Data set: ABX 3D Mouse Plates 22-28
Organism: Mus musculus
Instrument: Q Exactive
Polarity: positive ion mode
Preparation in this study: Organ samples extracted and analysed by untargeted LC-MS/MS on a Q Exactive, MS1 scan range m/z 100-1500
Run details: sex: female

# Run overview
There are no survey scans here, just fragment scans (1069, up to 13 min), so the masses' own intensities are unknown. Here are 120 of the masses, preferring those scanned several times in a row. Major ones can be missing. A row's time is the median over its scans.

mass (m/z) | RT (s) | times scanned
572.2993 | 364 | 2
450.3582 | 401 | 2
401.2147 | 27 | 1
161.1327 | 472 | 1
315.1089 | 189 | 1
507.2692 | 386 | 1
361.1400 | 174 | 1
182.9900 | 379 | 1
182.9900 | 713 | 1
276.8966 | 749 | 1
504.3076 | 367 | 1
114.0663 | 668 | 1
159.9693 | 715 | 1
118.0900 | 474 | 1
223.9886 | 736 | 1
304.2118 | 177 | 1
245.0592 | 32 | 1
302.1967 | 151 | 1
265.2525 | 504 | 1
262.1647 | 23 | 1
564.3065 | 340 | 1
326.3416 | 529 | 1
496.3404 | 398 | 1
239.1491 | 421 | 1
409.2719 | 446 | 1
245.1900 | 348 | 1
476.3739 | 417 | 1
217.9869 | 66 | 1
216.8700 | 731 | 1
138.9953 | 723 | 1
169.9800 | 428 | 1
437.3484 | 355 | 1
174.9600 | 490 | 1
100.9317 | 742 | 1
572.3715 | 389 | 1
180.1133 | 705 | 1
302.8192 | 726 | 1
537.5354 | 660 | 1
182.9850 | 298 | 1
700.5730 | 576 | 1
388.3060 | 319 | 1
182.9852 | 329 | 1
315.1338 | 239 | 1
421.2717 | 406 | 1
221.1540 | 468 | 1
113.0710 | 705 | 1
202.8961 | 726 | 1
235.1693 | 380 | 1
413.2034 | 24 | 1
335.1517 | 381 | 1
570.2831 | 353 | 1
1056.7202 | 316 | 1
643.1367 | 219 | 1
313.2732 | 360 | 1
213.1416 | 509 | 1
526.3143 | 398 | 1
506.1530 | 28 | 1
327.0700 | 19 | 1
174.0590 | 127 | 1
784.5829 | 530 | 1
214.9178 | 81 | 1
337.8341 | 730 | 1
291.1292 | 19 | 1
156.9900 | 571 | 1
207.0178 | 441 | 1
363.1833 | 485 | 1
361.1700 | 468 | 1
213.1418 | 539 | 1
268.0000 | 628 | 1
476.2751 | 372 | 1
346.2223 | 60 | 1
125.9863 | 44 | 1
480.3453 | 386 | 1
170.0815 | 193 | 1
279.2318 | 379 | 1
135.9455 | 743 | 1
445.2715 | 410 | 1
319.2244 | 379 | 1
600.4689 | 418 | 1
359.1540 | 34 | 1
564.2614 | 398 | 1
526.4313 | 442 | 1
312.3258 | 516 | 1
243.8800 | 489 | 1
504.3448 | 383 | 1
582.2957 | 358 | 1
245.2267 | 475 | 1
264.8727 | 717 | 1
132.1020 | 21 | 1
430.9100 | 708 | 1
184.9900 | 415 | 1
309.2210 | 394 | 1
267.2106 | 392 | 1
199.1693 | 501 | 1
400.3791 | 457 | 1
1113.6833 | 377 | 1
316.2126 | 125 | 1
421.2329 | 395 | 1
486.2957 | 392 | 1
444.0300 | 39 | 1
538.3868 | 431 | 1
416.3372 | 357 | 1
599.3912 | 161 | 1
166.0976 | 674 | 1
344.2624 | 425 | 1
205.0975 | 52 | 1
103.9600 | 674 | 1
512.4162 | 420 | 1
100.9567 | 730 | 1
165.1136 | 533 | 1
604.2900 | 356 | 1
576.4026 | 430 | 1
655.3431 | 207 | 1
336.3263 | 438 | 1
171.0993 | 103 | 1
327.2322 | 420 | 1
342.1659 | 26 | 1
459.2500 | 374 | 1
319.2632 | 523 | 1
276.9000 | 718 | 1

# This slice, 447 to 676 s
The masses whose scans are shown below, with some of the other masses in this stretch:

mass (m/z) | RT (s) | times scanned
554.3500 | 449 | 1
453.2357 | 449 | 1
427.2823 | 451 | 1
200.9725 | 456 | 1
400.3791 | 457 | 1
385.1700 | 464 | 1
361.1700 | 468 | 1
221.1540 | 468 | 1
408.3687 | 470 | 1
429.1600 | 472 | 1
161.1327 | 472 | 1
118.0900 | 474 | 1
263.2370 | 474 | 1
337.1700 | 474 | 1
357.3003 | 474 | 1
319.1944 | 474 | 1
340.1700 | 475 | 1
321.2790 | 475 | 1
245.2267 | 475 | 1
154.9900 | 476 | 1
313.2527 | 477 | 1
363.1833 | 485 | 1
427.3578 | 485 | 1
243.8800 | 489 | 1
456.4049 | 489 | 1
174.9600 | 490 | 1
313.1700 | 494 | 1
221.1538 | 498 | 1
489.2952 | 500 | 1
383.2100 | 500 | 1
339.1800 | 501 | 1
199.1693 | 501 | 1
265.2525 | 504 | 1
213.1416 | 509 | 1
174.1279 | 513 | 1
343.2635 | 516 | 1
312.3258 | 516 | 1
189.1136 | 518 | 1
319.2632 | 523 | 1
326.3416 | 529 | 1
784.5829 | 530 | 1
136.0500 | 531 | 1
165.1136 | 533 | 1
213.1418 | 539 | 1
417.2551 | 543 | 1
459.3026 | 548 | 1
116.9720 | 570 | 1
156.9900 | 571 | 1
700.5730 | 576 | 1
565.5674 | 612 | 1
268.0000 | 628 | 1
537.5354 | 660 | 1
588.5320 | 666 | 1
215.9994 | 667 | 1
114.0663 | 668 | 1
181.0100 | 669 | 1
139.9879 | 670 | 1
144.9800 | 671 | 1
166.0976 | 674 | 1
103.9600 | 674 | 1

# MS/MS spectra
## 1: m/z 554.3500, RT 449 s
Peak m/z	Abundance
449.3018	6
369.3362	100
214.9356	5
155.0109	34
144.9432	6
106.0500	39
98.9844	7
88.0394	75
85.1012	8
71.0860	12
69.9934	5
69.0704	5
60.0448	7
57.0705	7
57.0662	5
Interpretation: Small ions: 106.0500 C3H8NO3+, 88.0394 C3H6NO2+, 85.1012 C6H13+, 71.0860 C5H11+, 69.0704 C5H9+, 60.0448 C2H6NO+, 57.0705 C4H9+.

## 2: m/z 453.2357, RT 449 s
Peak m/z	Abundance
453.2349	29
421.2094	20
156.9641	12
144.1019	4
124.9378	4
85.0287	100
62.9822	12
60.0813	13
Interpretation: Mass differences fit CH4O to 421.2094. Small ions: 85.0287 C4H5O2+, 60.0813 C3H10N+.

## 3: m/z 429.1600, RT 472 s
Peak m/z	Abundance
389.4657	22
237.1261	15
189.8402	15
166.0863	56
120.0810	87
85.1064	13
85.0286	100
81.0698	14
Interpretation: Tentative formulas, best first: C29H21N2O2+, score 0.51; C21H25N4O4S+, score 0.16. The first would be C29H20N2O2 as [M+H]+. Under C29H21N2O2+: assigned product ions: 120.0810 C8H10N+, 85.0286 C4H5O2+, 81.0698 C6H9+.

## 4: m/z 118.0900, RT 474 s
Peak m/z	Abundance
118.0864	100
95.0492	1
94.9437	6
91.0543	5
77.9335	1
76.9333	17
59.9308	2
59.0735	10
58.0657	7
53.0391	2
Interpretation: Unknown.

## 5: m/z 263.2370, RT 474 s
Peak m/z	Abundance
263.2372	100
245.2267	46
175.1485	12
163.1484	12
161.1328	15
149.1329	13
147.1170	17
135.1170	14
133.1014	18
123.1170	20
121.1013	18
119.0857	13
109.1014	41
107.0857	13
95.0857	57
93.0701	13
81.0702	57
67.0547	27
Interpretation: Ion formula C18H31O+; adduct and structure open. Class: Fatty Acyls.
Assigned peaks:
  m/z 67.0547 C5H7+ (loss of C13H24O)
  m/z 81.0702 C6H9+ (loss of C12H22O)
  m/z 93.0701 C7H9+ (loss of C11H22O)
  m/z 95.0857 C7H11+ (loss of C11H20O)
  m/z 107.0857 C8H11+ (loss of C10H20O)
  m/z 109.1014 C8H13+ (loss of C10H18O)
  m/z 119.0857 C9H11+ (loss of C9H20O)
  m/z 121.1013 C9H13+ (loss of C9H18O)
  m/z 123.1170 C9H15+ (loss of C9H16O)
  m/z 133.1014 C10H13+ (loss of C8H18O)
  m/z 135.1170 C10H15+ (loss of C8H16O)
  m/z 147.1170 C11H15+ (loss of C7H16O)
  m/z 149.1329 C11H17+ (loss of C7H14O)
  m/z 161.1328 C12H17+ (loss of C6H14O)
  m/z 163.1484 C12H19+ (loss of C6H12O)
  m/z 175.1485 C13H19+ (loss of C5H12O)
  m/z 245.2267 C18H29+ (loss of H2O)
  m/z 263.2372 C18H31O+ precursor

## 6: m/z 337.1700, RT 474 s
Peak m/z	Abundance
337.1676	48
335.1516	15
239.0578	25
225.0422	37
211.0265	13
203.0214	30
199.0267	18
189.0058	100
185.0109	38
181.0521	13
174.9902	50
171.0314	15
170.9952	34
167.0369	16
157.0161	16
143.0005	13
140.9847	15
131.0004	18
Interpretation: Probably not a sample metabolite as such: nickel adduct ion, NiC15H35O2S+.

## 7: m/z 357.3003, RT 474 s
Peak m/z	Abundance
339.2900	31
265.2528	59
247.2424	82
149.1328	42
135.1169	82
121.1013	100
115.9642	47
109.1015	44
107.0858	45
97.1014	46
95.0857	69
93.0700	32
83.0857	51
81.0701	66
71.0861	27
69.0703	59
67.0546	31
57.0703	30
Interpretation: Tentatively the lipid MG 18:1 (C21H40O4, [M+H]+).
Assigned peaks:
  m/z 57.0703 C4H9+
  m/z 67.0546 C5H7+
  m/z 69.0703 C5H9+
  m/z 71.0861 C5H11+
  m/z 81.0701 C6H9+
  m/z 83.0857 C6H11+
  m/z 93.0700 C7H9+
  m/z 95.0857 C7H11+
  m/z 97.1014 C7H13+
  m/z 107.0858 C8H11+
  m/z 109.1015 C8H13+
  m/z 121.1013 C9H13+
  m/z 135.1169 C10H15+
  m/z 149.1328 C11H17+
  m/z 247.2424 C18H31+
  m/z 265.2528 C18H33O+ (loss of C3H8O3)
  m/z 339.2900 C21H39O3+ (loss of H2O)

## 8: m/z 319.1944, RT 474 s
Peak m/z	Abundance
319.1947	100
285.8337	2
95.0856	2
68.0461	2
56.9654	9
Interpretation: Probably not a sample metabolite as such: calcium adduct ion, CaC18H31O2+. This scan alone may not settle the call.

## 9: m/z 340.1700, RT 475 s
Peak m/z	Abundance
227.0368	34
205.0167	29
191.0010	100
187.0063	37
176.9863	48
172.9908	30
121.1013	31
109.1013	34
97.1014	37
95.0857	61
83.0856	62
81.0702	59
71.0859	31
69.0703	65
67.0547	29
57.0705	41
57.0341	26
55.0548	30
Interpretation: Small ions: 121.1013 C9H13+, 109.1013 C8H13+, 97.1014 C7H13+, 95.0857 C7H11+, 83.0856 C6H11+, 81.0702 C6H9+, 71.0859 C5H11+, 69.0703 C5H9+, 67.0547 C5H7+, 57.0705 C4H9+, 57.0341 C3H5O+, 55.0548 C4H7+.

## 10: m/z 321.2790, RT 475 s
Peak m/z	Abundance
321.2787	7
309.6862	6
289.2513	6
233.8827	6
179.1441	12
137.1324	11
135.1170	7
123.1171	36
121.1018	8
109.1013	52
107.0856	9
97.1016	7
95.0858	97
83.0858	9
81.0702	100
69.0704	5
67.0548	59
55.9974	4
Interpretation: Comes out with scan 7, and the two masses fit one molecule, C21H40O4, as [M+H]+ there and [M+H-2H2O]+ here. Going by this scan only: Tentatively the lipid FA 20:2;O methyl ester (C21H38O3, [M+H-H2O]+).
Assigned peaks:
  m/z 67.0548 C5H7+
  m/z 69.0704 C5H9+
  m/z 81.0702 C6H9+
  m/z 83.0858 C6H11+
  m/z 95.0858 C7H11+
  m/z 97.1016 C7H13+
  m/z 107.0856 C8H11+
  m/z 109.1013 C8H13+
  m/z 121.1018 C9H13+
  m/z 123.1171 C9H15+ (loss of C12H22O2)
  m/z 135.1170 C10H15+ (loss of C11H22O2)
  m/z 137.1324 C10H17+ (loss of C11H20O2)
  m/z 179.1441 C12H19O+ (loss of C9H18O)
  m/z 321.2787 C21H37O2+ precursor

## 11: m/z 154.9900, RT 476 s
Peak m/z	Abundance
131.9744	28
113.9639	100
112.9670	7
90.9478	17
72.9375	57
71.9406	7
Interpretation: Likely inorganic or metal-containing ion.

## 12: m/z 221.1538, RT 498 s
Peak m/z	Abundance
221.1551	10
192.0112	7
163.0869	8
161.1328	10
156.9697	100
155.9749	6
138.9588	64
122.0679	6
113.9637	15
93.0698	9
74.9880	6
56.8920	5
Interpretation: Ion formula probably C14H21O2+. Some main peaks are unassigned, so the spectrum may be mixed.

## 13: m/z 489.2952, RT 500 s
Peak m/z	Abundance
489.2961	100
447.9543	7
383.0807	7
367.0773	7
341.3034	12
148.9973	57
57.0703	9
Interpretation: C23H47NaO7P+; most likely C23H47O7P as [M+Na]+. No structure assigned. Class: Glycerophospholipids. This scan alone may not settle the call.
Ranked candidates for C23H47O7P [M+Na]+:
  CCCCCCCCCCCCCCCCCC(=O)OCC(O)COP(=O)(OC)OC (in silico), p=0.11
  CCCCCCCCCCCCCCCCCC(=O)OCC(O)COP(=O)(O)OCC (in silico), p=0.04
  not listed, p=0.85
Assigned peaks:
  m/z 57.0703 C4H9+
  m/z 148.9973 C2H7NaO4P+
  m/z 489.2961 C23H47NaO7P+ precursor

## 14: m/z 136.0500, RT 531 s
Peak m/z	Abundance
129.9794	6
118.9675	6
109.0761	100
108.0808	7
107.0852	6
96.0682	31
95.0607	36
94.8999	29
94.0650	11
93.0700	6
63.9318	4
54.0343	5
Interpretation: Not annotated.

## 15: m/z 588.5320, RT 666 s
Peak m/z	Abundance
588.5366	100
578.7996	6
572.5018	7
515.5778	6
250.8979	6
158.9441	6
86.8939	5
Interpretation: Likely inorganic or metal-containing ion.

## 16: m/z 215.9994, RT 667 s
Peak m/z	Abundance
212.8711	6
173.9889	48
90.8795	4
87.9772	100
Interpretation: Likely inorganic or metal-containing ion.

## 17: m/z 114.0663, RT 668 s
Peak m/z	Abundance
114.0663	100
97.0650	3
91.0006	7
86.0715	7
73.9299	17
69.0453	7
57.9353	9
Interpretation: C4H8N3O+; most likely C4H7N3O as [M+H]+. No structure assigned.

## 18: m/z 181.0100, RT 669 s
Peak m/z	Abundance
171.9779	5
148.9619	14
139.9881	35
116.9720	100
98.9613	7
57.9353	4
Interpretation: Likely inorganic or metal-containing ion.

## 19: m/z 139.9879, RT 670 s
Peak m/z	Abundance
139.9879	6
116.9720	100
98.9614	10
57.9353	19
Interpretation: Likely inorganic or metal-containing ion.

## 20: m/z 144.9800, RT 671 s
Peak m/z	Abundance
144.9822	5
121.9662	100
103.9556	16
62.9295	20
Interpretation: Likely inorganic or metal-containing ion. This scan alone may not settle the call.

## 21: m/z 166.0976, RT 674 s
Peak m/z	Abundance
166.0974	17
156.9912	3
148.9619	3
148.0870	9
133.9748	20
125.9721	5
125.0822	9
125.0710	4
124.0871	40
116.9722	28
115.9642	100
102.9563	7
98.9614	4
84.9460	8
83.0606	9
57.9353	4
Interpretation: Ion formula C8H12N3O+; adduct and structure open. This scan alone may not settle the call. Some main peaks are unassigned, so the spectrum may be mixed.

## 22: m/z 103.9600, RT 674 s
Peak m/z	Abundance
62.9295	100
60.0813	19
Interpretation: Likely inorganic or metal-containing ion. This scan alone may not settle the call.

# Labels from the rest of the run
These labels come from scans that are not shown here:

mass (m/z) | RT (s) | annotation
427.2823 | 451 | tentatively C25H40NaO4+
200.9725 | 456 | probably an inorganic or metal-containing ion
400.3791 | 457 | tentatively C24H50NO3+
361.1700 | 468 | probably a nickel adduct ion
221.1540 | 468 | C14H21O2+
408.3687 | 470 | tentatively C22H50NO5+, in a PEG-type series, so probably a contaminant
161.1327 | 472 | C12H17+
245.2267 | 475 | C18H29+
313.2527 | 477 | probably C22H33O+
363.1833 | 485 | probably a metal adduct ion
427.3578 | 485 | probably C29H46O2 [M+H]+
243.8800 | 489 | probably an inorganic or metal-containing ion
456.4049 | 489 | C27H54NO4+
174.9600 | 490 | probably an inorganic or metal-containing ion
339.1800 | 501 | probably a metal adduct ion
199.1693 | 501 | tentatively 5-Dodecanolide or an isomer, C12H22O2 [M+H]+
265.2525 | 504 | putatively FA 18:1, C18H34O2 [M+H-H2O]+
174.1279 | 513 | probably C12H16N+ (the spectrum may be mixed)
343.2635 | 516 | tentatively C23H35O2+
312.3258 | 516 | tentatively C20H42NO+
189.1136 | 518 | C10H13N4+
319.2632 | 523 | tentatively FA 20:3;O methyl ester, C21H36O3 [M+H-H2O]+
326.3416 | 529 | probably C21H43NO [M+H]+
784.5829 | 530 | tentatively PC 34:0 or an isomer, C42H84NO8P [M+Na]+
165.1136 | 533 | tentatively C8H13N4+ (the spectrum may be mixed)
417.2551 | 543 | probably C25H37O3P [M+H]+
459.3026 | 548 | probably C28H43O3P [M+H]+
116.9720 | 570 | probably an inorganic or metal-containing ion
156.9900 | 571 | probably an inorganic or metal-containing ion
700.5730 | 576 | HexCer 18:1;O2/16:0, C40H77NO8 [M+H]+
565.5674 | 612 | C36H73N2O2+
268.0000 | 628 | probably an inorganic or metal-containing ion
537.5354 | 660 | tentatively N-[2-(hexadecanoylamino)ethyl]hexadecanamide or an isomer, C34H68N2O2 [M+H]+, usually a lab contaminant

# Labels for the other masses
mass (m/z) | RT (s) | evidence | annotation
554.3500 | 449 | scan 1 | unassigned
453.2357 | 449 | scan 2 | unassigned
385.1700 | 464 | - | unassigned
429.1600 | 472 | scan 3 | unassigned
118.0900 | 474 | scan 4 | unassigned
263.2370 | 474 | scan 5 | C18H31O+
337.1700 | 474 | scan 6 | probably a nickel adduct ion
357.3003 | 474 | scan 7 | tentatively MG 18:1, C21H40O4 [M+H]+
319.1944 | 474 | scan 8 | probably a calcium adduct ion
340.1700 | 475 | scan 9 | unassigned
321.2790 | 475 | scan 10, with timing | tentatively FA 20:2;O methyl ester, C21H38O3 [M+H-H2O]+, though it may just be [M+H-2H2O]+ of the molecule that gives 357.3003 (tentatively MG 18:1)
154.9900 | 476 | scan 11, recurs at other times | probably an inorganic or metal-containing ion (perhaps background, or a peak's tail)
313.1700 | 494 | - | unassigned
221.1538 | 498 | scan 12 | tentatively C14H21O2+ (the spectrum may be mixed)
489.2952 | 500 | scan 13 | probably C23H47O7P [M+Na]+
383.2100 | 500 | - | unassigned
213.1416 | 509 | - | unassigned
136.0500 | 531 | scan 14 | unassigned
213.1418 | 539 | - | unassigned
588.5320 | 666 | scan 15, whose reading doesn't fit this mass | unassigned
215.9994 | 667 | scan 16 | probably an inorganic or metal-containing ion
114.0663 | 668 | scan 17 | probably C4H7N3O [M+H]+
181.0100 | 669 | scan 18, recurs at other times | probably an inorganic or metal-containing ion (perhaps background, or a peak's tail)
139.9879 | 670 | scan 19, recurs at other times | probably an inorganic or metal-containing ion (perhaps background, or a peak's tail)
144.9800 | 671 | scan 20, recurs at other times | probably an inorganic or metal-containing ion (perhaps background, or a peak's tail)
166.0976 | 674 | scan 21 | probably C8H12N3O+ (the spectrum may be mixed)
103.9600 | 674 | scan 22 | probably an inorganic or metal-containing ion